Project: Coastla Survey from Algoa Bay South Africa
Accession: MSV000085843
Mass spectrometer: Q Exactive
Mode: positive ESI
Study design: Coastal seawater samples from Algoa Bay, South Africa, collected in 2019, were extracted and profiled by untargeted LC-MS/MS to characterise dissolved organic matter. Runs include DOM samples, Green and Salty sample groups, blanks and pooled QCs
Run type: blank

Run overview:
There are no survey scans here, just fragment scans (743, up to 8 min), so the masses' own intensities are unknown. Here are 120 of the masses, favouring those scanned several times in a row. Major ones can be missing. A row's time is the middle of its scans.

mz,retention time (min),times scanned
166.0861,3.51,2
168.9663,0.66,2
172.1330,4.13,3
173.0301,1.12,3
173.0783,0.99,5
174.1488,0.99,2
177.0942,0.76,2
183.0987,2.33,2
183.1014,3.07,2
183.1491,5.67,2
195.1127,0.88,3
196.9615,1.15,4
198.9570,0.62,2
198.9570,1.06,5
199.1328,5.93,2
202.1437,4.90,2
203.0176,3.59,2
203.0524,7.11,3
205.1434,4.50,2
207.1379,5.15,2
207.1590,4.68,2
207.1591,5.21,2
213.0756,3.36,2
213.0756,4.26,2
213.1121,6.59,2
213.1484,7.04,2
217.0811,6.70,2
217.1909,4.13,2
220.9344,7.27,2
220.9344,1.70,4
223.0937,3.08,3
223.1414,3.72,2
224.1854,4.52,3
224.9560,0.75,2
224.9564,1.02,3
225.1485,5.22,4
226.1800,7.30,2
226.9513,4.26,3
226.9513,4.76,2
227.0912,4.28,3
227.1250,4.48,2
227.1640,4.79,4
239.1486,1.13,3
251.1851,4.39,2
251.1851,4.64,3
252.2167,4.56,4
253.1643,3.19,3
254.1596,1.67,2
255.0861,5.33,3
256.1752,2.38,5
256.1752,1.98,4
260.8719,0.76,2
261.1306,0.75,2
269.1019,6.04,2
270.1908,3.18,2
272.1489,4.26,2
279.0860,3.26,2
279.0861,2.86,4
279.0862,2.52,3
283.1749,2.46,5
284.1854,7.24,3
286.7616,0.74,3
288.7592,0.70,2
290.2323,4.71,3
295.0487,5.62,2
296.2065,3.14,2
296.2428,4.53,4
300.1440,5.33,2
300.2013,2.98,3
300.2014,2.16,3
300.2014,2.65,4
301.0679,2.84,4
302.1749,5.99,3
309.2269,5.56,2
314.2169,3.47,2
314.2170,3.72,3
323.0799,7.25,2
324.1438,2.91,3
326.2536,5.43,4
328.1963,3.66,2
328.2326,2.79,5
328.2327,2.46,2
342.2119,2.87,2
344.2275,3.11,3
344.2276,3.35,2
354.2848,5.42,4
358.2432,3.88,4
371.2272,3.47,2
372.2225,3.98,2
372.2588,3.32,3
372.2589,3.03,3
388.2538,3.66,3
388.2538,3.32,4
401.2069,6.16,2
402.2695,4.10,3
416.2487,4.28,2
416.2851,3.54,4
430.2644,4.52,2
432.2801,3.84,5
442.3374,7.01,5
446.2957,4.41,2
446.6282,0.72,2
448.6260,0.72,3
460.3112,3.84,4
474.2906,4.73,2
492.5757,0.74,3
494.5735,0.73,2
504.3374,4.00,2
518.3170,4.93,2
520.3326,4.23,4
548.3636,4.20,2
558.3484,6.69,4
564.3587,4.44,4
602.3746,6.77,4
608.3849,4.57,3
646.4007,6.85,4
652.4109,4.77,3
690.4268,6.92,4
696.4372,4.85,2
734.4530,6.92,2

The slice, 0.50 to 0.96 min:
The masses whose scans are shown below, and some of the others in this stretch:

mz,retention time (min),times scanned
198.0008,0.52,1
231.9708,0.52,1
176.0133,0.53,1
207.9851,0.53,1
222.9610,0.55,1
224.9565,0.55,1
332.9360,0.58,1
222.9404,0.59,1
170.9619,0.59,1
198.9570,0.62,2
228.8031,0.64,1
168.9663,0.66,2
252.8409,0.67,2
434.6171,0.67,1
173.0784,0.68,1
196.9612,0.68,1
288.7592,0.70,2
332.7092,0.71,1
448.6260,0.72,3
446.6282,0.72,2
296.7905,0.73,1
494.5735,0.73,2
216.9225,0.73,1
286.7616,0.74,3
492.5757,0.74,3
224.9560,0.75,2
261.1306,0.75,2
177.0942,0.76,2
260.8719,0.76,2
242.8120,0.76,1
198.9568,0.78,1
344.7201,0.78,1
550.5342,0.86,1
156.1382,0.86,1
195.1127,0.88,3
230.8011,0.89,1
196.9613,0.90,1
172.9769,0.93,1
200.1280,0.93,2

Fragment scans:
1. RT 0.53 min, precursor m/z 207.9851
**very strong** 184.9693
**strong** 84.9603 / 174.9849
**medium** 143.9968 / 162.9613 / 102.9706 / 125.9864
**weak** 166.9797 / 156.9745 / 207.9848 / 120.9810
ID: Likely inorganic or metal-containing ion. (p = 0.80)

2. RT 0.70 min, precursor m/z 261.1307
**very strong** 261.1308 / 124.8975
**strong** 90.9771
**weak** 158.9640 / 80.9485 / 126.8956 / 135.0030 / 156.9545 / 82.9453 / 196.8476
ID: Likely inorganic or metal-containing ion. (p = 0.80)

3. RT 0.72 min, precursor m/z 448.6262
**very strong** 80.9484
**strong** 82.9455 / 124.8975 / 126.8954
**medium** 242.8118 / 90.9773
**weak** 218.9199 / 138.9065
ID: Likely inorganic or metal-containing ion. (p = 0.80)

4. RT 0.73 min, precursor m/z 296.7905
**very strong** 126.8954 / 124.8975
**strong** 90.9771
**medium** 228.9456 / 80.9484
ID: Likely inorganic or metal-containing ion. (p = 0.80)

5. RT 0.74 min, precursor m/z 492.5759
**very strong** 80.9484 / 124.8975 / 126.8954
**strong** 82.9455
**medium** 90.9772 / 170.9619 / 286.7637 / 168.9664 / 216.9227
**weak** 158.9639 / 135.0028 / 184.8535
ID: Likely inorganic or metal-containing ion. (p = 0.80)

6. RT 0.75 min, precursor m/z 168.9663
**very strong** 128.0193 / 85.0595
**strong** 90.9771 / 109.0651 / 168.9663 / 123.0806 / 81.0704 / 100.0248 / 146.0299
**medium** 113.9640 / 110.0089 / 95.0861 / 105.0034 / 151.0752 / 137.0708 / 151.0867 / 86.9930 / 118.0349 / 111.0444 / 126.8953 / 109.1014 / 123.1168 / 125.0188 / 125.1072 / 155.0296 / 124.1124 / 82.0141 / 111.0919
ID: No annotation.

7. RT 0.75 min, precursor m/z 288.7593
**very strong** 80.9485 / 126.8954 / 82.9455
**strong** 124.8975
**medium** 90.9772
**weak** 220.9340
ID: Likely inorganic or metal-containing ion. (p = 0.80)

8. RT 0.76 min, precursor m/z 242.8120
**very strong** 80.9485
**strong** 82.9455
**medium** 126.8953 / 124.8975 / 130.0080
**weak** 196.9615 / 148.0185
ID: Likely inorganic or metal-containing ion. (p = 0.80)

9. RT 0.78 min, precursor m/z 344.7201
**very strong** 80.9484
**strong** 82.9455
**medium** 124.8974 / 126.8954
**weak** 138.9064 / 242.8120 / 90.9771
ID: Likely inorganic or metal-containing ion. (p = 0.80)

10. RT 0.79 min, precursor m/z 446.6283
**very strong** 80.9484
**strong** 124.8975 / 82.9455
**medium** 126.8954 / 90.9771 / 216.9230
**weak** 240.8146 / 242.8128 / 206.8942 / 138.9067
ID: Likely inorganic or metal-containing ion. (p = 0.80)

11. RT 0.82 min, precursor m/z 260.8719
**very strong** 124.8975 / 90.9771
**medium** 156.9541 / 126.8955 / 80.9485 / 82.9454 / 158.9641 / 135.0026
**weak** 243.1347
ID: Likely inorganic or metal-containing ion. (p = 0.80)

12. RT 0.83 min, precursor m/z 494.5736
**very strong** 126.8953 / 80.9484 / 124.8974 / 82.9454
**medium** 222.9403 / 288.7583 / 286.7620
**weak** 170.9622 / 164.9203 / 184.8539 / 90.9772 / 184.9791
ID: Likely inorganic or metal-containing ion. (p = 0.80)

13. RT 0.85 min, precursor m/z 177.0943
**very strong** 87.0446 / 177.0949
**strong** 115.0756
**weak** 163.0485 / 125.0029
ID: The ion is C8H17O2S+. (p = 0.98).
Peaks: 87.0446 = C4H7O2+ (loss of C4H10S) | 115.0756 = C6H11O2+ (loss of C2H6S) | 177.0949 = C8H17O2S+ (precursor)

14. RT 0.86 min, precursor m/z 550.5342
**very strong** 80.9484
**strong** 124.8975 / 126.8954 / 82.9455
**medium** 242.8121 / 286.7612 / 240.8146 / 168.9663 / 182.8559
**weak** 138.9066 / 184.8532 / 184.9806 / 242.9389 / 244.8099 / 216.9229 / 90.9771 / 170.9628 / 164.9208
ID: Likely inorganic or metal-containing ion. (p = 0.80)

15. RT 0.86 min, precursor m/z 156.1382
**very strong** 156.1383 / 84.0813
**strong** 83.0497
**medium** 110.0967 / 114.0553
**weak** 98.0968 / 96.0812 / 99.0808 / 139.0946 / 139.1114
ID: Ion formula probably C9H18NO+. This spectrum alone may not be enough to confirm it. (p = 0.70).
Peaks: 83.0497 = C5H7O+ (loss of C4H11N) | 84.0813 = C5H10N+ (loss of C4H8O) | 110.0967 = C7H12N+ (loss of C2H6O) | 156.1383 = C9H18NO+ (precursor)
Ranked candidates for C9H17NO [M+H]+: Triacetonamine, CC1(C)CC(=O)CC(C)(C)N1 (41%) | 8-amino-2-methyloct-2-en-4-one, CC(C)=CC(=O)CCCCN (4%) | something else (55%)

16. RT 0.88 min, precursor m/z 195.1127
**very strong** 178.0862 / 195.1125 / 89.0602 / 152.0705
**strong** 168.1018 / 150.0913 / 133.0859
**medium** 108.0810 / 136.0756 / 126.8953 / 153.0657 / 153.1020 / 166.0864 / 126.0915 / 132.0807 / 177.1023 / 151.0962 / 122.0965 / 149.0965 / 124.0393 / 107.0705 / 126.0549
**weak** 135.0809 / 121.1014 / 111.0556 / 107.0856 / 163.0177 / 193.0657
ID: The ion is C10H15N2O2+. (p = 0.99).
Peaks: 108.0810 = C7H10N+ (loss of C3H5NO2) | 122.0965 = C8H12N+ (loss of C2H3NO2) | 124.0393 = C6H6NO2+ (loss of C4H9N) | 126.0549 = C6H8NO2+ (loss of C4H7N) | 126.0915 = C7H12NO+ (loss of C3H3NO) | 132.0807 = C9H10N+ (loss of CH5NO2) | 136.0756 = C8H10NO+ (loss of C2H5NO) | 150.0913 = C9H12NO+ (loss of CH3NO) | 152.0705 = C8H10NO2+ (loss of C2H5N) | 153.0657 = C7H9N2O2+ (loss of C3H6) | 153.1020 = C8H13N2O+ (loss of C2H2O) | 166.0864 = C9H12NO2+ (loss of CH3N) | 168.1018 = C9H14NO2+ (loss of HCN) | 177.1023 = C10H13N2O+ (loss of H2O) | 178.0862 = C10H12NO2+ (loss of NH3) | 195.1125 = C10H15N2O2+ (precursor)

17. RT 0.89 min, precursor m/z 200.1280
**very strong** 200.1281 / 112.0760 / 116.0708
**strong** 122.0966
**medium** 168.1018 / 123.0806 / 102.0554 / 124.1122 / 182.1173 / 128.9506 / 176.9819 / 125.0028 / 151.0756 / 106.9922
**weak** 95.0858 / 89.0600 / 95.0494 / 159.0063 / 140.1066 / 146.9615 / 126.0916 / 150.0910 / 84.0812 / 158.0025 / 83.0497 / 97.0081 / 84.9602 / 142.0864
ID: The ion is C10H18NO3+. (p = 0.99).
Peaks: 89.0600 = C4H9O2+ (loss of C6H9NO) | 95.0494 = C6H7O+ (loss of C4H11NO2) | 95.0858 = C7H11+ (loss of C3H7NO3) | 102.0554 = C4H8NO2+ (loss of C6H10O) | 112.0760 = C6H10NO+ (loss of C4H8O2) | 116.0708 = C5H10NO2+ (loss of C5H8O) | 122.0966 = C8H12N+ (loss of C2H6O3) | 123.0806 = C8H11O+ (loss of C2H7NO2) | 124.1122 = C8H14N+ (loss of C2H4O3) | 151.0756 = C9H11O2+ | 168.1018 = C9H14NO2+ (loss of CH4O) | 182.1173 = C10H16NO2+ (loss of H2O) | 200.1281 = C10H18NO3+ (precursor)

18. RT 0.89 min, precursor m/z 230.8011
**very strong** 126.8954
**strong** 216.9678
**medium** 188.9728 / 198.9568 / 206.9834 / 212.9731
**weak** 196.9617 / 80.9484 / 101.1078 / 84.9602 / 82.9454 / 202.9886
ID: Likely inorganic or metal-containing ion. (p = 0.65)

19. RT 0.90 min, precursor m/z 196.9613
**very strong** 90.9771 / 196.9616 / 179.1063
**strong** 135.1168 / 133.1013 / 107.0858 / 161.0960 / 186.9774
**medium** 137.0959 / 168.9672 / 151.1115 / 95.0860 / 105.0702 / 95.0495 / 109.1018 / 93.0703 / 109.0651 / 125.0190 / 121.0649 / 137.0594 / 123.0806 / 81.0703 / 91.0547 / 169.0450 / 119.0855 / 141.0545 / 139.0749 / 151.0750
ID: Precursor loses CO to 168.9672.

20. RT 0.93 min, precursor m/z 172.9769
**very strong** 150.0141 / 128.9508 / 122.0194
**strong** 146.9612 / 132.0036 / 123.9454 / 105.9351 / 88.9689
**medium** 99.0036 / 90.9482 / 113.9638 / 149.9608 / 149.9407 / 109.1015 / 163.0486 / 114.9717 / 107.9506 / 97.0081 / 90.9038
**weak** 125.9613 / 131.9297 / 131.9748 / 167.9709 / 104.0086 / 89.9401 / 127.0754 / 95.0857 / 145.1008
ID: Likely inorganic or metal-containing ion. (p = 0.80)

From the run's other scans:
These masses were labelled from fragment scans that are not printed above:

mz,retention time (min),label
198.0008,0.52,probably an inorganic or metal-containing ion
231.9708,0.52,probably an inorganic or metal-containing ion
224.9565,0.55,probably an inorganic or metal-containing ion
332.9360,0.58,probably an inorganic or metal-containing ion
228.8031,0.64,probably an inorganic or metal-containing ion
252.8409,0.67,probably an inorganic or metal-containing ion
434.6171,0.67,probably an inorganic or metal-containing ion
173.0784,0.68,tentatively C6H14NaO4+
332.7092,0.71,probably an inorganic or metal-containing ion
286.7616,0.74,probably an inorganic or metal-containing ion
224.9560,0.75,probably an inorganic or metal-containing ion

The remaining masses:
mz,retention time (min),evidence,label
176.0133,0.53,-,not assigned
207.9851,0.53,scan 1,probably an inorganic or metal-containing ion
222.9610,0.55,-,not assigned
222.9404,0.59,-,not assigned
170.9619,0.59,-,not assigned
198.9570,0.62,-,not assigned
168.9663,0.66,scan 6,not assigned
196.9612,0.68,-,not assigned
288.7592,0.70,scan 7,probably an inorganic or metal-containing ion
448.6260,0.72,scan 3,probably an inorganic or metal-containing ion
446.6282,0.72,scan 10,probably an inorganic or metal-containing ion
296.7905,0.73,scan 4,probably an inorganic or metal-containing ion
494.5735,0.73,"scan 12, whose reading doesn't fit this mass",not assigned
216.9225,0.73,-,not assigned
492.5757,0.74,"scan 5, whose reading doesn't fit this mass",not assigned
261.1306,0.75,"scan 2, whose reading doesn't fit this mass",not assigned
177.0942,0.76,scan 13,C8H17O2S+
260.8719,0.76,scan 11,probably an inorganic or metal-containing ion
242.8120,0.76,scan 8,probably an inorganic or metal-containing ion
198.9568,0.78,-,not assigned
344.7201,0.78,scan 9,probably an inorganic or metal-containing ion
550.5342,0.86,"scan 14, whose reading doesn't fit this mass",not assigned
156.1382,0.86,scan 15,tentatively C9H18NO+
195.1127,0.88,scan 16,C10H15N2O2+
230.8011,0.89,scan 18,probably an inorganic or metal-containing ion
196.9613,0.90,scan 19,not assigned
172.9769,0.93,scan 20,probably an inorganic or metal-containing ion
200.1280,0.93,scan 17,C10H18NO3+